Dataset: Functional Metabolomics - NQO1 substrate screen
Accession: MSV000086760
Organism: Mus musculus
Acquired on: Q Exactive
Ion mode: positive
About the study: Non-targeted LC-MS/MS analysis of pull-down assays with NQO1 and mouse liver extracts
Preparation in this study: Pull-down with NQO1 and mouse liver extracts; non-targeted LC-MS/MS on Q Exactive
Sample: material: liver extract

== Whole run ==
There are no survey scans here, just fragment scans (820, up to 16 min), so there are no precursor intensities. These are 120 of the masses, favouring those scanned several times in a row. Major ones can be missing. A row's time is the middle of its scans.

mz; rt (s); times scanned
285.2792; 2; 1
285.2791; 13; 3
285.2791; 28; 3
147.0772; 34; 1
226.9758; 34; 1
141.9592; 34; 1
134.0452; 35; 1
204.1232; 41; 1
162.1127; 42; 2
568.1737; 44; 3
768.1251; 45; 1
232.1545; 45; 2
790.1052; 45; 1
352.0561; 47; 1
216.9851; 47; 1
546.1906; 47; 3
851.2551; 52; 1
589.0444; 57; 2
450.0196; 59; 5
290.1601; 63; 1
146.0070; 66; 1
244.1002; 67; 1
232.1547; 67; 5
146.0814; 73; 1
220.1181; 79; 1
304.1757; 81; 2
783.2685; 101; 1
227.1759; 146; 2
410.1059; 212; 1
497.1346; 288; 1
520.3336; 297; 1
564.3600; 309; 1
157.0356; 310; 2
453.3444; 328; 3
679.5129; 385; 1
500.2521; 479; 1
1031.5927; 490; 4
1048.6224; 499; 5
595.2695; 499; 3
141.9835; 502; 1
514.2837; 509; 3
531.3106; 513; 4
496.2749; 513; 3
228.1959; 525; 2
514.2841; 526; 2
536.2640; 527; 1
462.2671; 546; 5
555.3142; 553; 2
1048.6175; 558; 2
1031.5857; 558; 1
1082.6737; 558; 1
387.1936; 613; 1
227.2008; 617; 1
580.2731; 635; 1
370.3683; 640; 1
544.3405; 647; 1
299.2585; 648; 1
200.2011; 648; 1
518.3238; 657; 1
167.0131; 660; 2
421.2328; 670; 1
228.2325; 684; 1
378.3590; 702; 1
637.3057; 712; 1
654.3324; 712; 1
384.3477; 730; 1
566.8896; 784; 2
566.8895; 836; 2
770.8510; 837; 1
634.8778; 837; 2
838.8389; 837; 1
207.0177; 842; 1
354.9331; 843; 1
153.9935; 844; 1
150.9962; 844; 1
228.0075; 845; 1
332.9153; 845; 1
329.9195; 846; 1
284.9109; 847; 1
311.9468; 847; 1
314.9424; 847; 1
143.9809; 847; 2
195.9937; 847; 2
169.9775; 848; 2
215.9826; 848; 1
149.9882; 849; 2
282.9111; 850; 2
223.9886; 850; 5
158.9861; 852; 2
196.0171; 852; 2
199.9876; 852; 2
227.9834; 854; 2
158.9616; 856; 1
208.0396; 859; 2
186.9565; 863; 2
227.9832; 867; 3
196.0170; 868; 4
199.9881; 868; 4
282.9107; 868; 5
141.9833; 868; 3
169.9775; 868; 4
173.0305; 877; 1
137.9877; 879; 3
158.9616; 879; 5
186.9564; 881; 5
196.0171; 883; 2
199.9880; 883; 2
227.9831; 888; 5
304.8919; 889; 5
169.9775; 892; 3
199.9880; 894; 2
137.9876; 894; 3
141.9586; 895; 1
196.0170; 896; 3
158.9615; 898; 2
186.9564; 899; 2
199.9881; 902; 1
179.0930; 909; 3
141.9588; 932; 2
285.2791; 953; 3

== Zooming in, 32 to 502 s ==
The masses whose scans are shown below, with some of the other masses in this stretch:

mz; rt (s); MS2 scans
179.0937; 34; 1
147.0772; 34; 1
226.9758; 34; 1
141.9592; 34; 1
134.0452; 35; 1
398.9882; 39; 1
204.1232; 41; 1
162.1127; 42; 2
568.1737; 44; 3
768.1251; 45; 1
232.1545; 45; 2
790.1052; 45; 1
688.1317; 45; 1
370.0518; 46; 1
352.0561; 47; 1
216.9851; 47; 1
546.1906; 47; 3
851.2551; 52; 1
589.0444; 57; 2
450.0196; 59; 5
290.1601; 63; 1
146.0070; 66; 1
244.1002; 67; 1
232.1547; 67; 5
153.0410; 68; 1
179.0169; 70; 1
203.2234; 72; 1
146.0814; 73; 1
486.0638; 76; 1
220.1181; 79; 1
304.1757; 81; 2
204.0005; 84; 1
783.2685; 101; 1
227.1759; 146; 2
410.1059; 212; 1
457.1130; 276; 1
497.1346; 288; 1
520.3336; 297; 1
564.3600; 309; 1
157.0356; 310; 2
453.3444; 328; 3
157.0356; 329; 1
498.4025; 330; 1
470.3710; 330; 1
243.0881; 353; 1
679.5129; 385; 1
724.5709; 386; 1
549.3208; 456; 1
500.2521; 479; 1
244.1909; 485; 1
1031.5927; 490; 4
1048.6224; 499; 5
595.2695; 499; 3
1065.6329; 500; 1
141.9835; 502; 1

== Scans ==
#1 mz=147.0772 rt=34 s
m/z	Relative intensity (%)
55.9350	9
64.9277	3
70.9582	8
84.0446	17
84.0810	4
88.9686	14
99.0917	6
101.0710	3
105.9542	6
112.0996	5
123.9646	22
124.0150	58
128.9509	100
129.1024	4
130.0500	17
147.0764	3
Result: Mass differences fit NH3 to 130.0500.

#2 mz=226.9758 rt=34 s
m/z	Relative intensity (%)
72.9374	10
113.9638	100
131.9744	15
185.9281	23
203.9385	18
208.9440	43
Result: Reads as inorganic or metal-containing ion.

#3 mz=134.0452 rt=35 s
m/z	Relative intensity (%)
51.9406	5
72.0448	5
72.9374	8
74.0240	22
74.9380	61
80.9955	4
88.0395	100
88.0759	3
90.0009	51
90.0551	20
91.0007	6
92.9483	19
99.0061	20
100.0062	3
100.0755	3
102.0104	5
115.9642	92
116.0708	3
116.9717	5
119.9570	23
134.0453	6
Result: Tentatively Aspartic acid, NC(CC(=O)O)C(=O)O (C4H7NO4, [M+H]+). Some main peaks are unassigned, so the spectrum may be mixed.

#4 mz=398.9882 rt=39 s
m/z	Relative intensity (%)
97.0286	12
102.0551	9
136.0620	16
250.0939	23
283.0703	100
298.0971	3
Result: Not annotated.

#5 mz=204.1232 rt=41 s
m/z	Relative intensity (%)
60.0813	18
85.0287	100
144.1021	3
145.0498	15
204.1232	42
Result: Composition C9H18NO4+; not identified further. Likely class: Carboxylic acids and derivatives.
Peaks: 60.0813: C3H10N+; 85.0287: C4H5O2+; 145.0498: C6H9O4+; 204.1232: C9H18NO4+ precursor

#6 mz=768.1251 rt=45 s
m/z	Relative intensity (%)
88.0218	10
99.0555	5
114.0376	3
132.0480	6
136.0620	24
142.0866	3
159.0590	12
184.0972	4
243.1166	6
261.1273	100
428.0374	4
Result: Neutral formula C21H36N7O16P3S ([M+H]+); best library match Coenzyme a, SMILES CC(C)(COP(=O)(O)OP(=O)(O)OCC1OC(n2cnc3c(N)ncnc32)C(O)C1OP(=O)(O)O)C(O)C(=O)NCCC(=O)NCCS.
Peaks: 88.0218: C3H6NS+; 99.0555: C4H7N2O+; 114.0376: C5H8NS+; 132.0480: C5H10NOS+ (piece *CCC(=O)NCCS); 136.0620: C5H6N5+ protonated adenine; 142.0866: C7H12NO2+; 159.0590: C6H11N2OS+

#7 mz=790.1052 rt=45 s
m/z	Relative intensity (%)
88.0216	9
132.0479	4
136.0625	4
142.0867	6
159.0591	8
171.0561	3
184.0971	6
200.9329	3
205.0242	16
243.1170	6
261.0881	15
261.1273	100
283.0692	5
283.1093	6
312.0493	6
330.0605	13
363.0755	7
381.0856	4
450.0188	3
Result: Elutes with scan 6, and together they fit one molecule, C21H36N7O16P3S, as [M+H]+ there and [M+Na]+ here. Tentatively Coenzyme a, CC(C)(COP(=O)(O)OP(=O)(O)OCC1OC(n2cnc3c(N)ncnc32)C(O)C1OP(=O)(O)O)C(O)C(=O)NCCC(=O)NCCS (C21H36N7O16P3S, [M+Na]+). Likely class: Purine nucleotides.
Peaks: 88.0216: C3H6NS+; 142.0867: C7H12NO2+; 159.0591: C6H11N2OS+
Ranked candidates for C21H36N7O16P3S [M+Na]+: Coenzyme a, CC(C)(COP(=O)(O)OP(=O)(O)OCC1OC(n2cnc3c(N)ncnc32)C(O)C1OP(=O)(O)O)C(O)C(=O)NCCC(=O)NCCS 69%; CC(C)(COP(=O)(O)OP(=O)(O)OCC1OC(n2cnc3c(N)ncnc32)C(OP(=O)(O)O)C1O)C(O)C(=O)NCCC(=O)NCCS 3%; something else 28%

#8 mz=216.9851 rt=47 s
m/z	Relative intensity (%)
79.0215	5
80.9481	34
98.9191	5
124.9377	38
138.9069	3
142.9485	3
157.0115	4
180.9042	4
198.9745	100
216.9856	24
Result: Reads as inorganic or metal-containing ion.

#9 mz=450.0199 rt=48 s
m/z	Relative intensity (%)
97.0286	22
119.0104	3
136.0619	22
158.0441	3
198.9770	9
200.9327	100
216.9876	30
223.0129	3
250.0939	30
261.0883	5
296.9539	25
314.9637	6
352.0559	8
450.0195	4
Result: [M+Na]+ of Adenosine 5'-diphosphate (C10H15N5O10P2); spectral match. Nc1ncnc2c1ncn2C1OC(COP(=O)(O)OP(=O)(O)O)C(O)C1O Isomers are not excluded. Belongs to Nucleosides, nucleotides, and analogues > Purine nucleotides.
Peaks: 97.0286: C5H5O2+; 119.0104: C5H4NaO2+; 136.0619: C5H6N5+ protonated adenine; 198.9770: C5H5NaO5P+; 216.9876: C5H7NaO6P+; 450.0195: C10H15N5NaO10P2+ precursor

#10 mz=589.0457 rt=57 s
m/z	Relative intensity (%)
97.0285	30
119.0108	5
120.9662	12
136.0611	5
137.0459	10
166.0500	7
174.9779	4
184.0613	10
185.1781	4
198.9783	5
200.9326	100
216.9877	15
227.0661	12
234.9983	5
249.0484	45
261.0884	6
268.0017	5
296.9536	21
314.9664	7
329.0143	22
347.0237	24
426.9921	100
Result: [M+Na]+, C15H24N2O17P2, O=c1ccn(C2OC(COP(=O)(O)OP(=O)(O)OC3OC(CO)C(O)C(O)C3O)C(O)C2O)c(=O)[nH]1, Uridine diphosphate glucose [level 2] A positional isomer or stereoisomer could give the same spectrum.
Peaks: 97.0285: C5H5O2+; 119.0108: C5H4NaO2+; 166.0500: C8H8NO3+; 174.9779: C3H5NaO5P+; 184.0613: C8H10NO4+; 216.9877: C5H7NaO6P+; 227.0661: C9H11N2O5+; 426.9921: C9H14N2NaO12P2+

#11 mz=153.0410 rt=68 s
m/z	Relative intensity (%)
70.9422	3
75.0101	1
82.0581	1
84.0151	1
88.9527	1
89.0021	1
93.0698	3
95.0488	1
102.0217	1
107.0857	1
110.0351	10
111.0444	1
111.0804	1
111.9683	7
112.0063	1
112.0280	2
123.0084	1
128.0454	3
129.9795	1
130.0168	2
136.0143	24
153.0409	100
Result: Likely formula C5H4N4O2 ([M+H]+, ion C5H5N4O2+).
Peaks: 110.0351: C4H4N3O+; 153.0409: C5H5N4O2+ precursor
Ranked candidates for C5H4N4O2 [M+H]+: Oxypurinol, O=c1nc2[nH][nH]cc-2c(=O)[nH]1 34%; something else 66%

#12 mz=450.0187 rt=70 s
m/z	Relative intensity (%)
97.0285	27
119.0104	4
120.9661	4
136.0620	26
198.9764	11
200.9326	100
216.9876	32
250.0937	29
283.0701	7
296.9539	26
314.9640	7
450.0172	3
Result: Putatively Adenosine 5'-diphosphate (C10H15N5O10P2, [M+Na]+): c12ncn(C3OC(COP(=O)(O)OP(=O)(O)O)C(O)C3O)c1ncnc2N.
Peaks: 97.0285: C5H5O2+; 119.0104: C5H4NaO2+; 136.0620: C5H6N5+ protonated adenine; 198.9764: C5H5NaO5P+; 216.9876: C5H7NaO6P+; 450.0172: C10H15N5NaO10P2+ precursor

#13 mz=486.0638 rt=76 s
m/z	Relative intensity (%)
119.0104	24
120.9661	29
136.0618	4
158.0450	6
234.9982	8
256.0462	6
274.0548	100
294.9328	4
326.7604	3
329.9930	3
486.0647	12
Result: [M+Na]+ of C14H18N5O11P, probably N(6)-(1,2-dicarboxyethyl)-AMP, O=C(O)CC(Nc1ncnc2c1ncn2C1OC(COP(=O)(O)O)C(O)C1O)C(=O)O. Likely class: Purine nucleotides.
Peaks: 119.0104: C5H4NaO2+; 136.0618: C5H6N5+ protonated adenine; 486.0647: C14H18N5NaO11P+ precursor
Ranked candidates for C14H18N5O11P [M+Na]+: N(6)-(1,2-dicarboxyethyl)-AMP, O=C(O)CC(Nc1ncnc2c1ncn2C1OC(COP(=O)(O)O)C(O)C1O)C(=O)O 77%; something else 23%

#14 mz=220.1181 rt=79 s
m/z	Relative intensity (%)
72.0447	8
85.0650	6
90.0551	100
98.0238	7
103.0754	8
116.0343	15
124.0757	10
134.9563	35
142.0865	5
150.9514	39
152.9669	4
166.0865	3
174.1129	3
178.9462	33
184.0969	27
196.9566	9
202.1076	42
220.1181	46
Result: [M+H]+ of C9H17NO5, probably pantothenic acid, CC(C)(CO)C(O)C(=O)NCCC(=O)O.
Peaks: 72.0447: C3H6NO+; 85.0650: C5H9O+; 90.0551: C3H8NO2+; 98.0238: C4H4NO2+; 103.0754: C5H11O2+ (piece *C(O)C(C)(C)CO); 116.0343: C4H6NO3+ (piece *C(=O)NCCC(=O)O); 124.0757: C7H10NO+; 142.0865: C7H12NO2+; 184.0969: C9H14NO3+; 202.1076: C9H16NO4+; 220.1181: C9H18NO5+ precursor
Ranked candidates for C9H17NO5 [M+H]+: pantothenic acid, CC(C)(CO)C(O)C(=O)NCCC(=O)O 83%; something else 17%

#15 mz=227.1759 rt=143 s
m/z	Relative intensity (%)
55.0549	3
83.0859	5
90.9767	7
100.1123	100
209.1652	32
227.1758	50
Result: Composition C12H23N2O2+; not identified further.
Peaks: 83.0859: C6H11+; 100.1123: C6H14N+; 209.1652: C12H21N2O+; 227.1758: C12H23N2O2+ precursor

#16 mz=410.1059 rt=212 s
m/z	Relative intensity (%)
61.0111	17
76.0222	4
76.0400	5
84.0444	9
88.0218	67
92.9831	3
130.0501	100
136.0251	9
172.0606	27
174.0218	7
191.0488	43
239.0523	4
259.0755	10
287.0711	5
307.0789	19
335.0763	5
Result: Likely formula C14H23N3O7S2 ([M+H]+, ion C14H24N3O7S2+). Likely class: Carboxylic acids and derivatives.
Peaks: 61.0111: C2H5S+; 76.0400: C2H6NO2+; 84.0444: C4H6NO+; 88.0218: C3H6NS+; 130.0501: C5H8NO3+; 172.0606: C7H10NO4+; 174.0218: C6H8NO3S+; 239.0523: C7H15N2O3S2+; 259.0755: C10H15N2O4S+; 287.0711: C11H15N2O5S+; 307.0789: C11H19N2O4S2+
Ranked candidates for C14H23N3O7S2 [M+H]+: CSCSCC(NC(=O)CCC(NC(C)=O)C(=O)O)C(=O)NCC(=O)O (in silico) 21%; CSCSCC(NC(=O)C(CCC(=O)O)NC(C)=O)C(=O)NCC(=O)O 8%; something else 71%

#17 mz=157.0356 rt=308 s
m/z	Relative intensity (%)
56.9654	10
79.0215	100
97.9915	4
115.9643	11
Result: Composition C4H13O2S2+; not identified further.
Peaks: 79.0215: C2H7OS+

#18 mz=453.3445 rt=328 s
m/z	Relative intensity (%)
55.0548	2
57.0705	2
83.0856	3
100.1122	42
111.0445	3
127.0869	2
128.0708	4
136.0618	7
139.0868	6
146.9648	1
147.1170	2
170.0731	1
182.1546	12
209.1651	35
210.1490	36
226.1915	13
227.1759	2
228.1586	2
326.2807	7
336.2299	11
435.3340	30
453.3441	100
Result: Composition C24H45N4O4+; not identified further. Likely class: Lactams.
Peaks: 57.0705: C4H9+; 83.0856: C6H11+; 100.1122: C6H14N+; 111.0445: C6H7O2+; 127.0869: C6H11N2O+; 128.0708: C6H10NO2+; 139.0868: C7H11N2O+; 147.1170: C11H15+; 182.1546: C11H20NO+; 209.1651: C12H21N2O+; 210.1490: C12H20NO2+; 226.1915: C12H24N3O+; 227.1759: C12H23N2O2+; 326.2807: C18H36N3O2+; 435.3340: C24H43N4O3+; 453.3441: C24H45N4O4+ precursor

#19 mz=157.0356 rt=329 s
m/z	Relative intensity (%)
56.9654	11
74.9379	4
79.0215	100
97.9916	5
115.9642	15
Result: Composition C4H13O2S2+; not identified further.
Peaks: 79.0215: C2H7OS+

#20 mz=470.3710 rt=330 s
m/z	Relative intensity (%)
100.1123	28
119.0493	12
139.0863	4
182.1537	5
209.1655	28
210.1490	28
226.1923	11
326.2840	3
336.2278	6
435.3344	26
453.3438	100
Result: Tentatively O=C1CCCCC(=O)NCCCCCCNC(=O)CCCCC(=O)NCCCCCCN1 (C24H44N4O4, [M+NH4]+). Likely class: Lactams.
Peaks: 100.1123: C6H14N+; 119.0493: C8H7O+; 182.1537: C11H20NO+; 209.1655: C12H21N2O+; 210.1490: C12H20NO2+; 226.1923: C12H24N3O+; 435.3344: C24H43N4O3+; 453.3438: C24H45N4O4+
Ranked candidates for C24H44N4O4 [M+NH4]+: O=C1CCCCC(=O)NCCCCCCNC(=O)CCCCC(=O)NCCCCCCN1 67%; something else 33%

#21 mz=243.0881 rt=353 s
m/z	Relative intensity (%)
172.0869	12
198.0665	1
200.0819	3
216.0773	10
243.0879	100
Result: C12H10N4O2, seen as [M+H]+; assigned to lumichrome, Cc1cc2nc3[nH]c(=O)[nH]c(=O)c3nc2cc1C. Likely class: Pteridines and derivatives.
Peaks: 172.0869: C10H10N3+; 198.0665: C11H8N3O+; 200.0819: C11H10N3O+; 216.0773: C11H10N3O2+; 243.0879: C12H11N4O2+ precursor
Ranked candidates for C12H10N4O2 [M+H]+: lumichrome, Cc1cc2nc3[nH]c(=O)[nH]c(=O)c3nc2cc1C 95%; something else 5%

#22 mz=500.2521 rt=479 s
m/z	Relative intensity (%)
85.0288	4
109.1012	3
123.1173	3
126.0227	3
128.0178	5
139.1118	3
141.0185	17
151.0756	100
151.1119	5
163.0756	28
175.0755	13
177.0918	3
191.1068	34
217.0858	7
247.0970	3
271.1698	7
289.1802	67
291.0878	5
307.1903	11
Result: Likely formula C24H34O10 ([M+NH4]+, ion C24H38NO10+).
Peaks: 85.0288: C4H5O2+; 141.0185: C6H5O4+; 151.0756: C9H11O2+; 151.1119: C10H15O+; 163.0756: C10H11O2+; 175.0755: C11H11O2+; 191.1068: C12H15O2+; 217.0858: C13H13O3+; 271.1698: C18H23O2+; 289.1802: C18H25O3+; 307.1903: C18H27O4+

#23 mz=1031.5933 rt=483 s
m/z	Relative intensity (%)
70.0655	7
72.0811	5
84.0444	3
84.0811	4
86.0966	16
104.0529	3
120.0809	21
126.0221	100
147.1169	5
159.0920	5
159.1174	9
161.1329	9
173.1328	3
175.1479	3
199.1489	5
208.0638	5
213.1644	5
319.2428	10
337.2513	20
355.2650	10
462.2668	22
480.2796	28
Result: Composition C52H91N2O14S2+; not identified further.
Peaks: 70.0655: C4H8N+; 72.0811: C4H10N+; 84.0811: C5H10N+; 86.0966: C5H12N+; 120.0809: C8H10N+; 126.0221: C2H8NO3S+; 147.1169: C11H15+; 159.0920: C10H11N2+; 159.1174: C12H15+; 161.1329: C12H17+; 199.1489: C15H19+; 208.0638: C7H14NO4S+; 213.1644: C16H21+; 337.2513: C16H37N2O3S+; 355.2650: C24H35O2+; 462.2668: C26H40NO4S+

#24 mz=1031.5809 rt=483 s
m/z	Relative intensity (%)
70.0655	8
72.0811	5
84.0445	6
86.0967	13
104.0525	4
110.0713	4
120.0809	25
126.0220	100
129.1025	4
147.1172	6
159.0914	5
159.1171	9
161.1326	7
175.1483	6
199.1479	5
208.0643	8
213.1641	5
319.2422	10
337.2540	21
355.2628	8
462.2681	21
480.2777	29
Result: Unknown.

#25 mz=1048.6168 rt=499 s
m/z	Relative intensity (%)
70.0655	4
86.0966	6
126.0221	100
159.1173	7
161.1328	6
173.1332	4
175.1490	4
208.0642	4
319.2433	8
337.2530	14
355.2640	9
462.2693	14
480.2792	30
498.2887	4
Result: Composition C52H94N3O14S2+; not identified further. This ion alone may not settle the call.
Peaks: 70.0655: C4H8N+; 86.0966: C5H12N+; 126.0221: C2H8NO3S+; 159.1173: C12H15+; 161.1328: C12H17+; 208.0642: C7H14NO4S+; 319.2433: C24H31+; 355.2640: C24H35O2+

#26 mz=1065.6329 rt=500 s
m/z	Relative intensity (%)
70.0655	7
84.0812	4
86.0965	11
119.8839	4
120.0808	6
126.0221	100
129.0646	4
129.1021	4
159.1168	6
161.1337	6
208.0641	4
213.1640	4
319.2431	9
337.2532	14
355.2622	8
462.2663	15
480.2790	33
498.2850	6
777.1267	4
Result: Not annotated.

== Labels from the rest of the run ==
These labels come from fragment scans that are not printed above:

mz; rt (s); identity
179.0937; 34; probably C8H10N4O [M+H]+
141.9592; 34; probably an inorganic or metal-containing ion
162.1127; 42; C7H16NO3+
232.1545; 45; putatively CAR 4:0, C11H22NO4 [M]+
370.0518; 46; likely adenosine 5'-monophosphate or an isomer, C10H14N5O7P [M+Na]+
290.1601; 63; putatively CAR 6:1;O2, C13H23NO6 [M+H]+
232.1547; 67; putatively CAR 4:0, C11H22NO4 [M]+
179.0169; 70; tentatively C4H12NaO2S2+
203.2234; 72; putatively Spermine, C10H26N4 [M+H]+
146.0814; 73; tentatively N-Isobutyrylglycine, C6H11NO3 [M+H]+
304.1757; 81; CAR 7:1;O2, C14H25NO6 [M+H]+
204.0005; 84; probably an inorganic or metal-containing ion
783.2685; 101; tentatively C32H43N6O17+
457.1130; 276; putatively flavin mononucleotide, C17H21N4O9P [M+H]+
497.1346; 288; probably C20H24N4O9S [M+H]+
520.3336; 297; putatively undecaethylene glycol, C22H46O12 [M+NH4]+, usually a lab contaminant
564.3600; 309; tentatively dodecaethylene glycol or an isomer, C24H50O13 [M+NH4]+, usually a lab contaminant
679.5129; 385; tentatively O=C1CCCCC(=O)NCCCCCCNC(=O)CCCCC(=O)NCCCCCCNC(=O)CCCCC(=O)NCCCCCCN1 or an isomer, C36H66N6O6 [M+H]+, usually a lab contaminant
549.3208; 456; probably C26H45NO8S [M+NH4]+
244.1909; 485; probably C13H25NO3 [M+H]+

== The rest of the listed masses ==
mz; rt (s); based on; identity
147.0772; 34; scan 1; not assigned
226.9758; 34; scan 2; probably an inorganic or metal-containing ion
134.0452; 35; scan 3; tentatively Aspartic acid, C4H7NO4 [M+H]+ (the spectrum may be mixed)
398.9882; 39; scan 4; not assigned
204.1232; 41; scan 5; C9H18NO4+
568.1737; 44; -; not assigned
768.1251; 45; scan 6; putatively Coenzyme a, C21H36N7O16P3S [M+H]+
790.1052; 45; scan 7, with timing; probably [M+Na]+ of the molecule that gives 768.1251 (putatively Coenzyme a)
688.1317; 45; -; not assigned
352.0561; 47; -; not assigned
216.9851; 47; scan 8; probably an inorganic or metal-containing ion
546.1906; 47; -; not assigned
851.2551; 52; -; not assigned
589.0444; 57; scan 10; putatively Uridine diphosphate glucose or an isomer, C15H24N2O17P2 [M+Na]+
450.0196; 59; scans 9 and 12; putatively Adenosine 5'-diphosphate, C10H15N5O10P2 [M+Na]+
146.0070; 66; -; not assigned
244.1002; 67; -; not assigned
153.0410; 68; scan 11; probably C5H4N4O2 [M+H]+
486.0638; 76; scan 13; likely N(6)-(1,2-dicarboxyethyl)-AMP, C14H18N5O11P [M+Na]+
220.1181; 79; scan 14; likely pantothenic acid, C9H17NO5 [M+H]+
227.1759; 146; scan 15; C12H23N2O2+
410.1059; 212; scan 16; probably C14H23N3O7S2 [M+H]+
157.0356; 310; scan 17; C4H13O2S2+
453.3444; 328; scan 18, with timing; probably [M+H]+ of the molecule that gives 470.3710 (tentatively O=C1CCCCC(=O)NCCCCCCNC(=O)CCCCC(=O)NCCCCCCN1), usually a lab contaminant
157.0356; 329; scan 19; C4H13O2S2+
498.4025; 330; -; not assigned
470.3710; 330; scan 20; tentatively O=C1CCCCC(=O)NCCCCCCNC(=O)CCCCC(=O)NCCCCCCN1, C24H44N4O4 [M+NH4]+, usually a lab contaminant
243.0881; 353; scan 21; lumichrome, C12H10N4O2 [M+H]+
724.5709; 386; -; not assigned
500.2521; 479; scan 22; probably C24H34O10 [M+NH4]+
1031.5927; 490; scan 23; C52H91N2O14S2+
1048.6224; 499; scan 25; probably C52H94N3O14S2+
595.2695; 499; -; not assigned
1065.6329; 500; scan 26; not assigned
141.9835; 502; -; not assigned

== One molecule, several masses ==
- At 45 s, 2 masses probably come from one molecule, putatively Coenzyme a (C21H36N7O16P3S): 768.1251 [M+H]+ and 790.1052 [M+Na]+.
- At 330 s, 2 masses probably come from one molecule, tentatively O=C1CCCCC(=O)NCCCCCCNC(=O)CCCCC(=O)NCCCCCCN1 (C24H44N4O4), usually a lab contaminant: 470.3710 [M+NH4]+ and 453.3444 [M+H]+.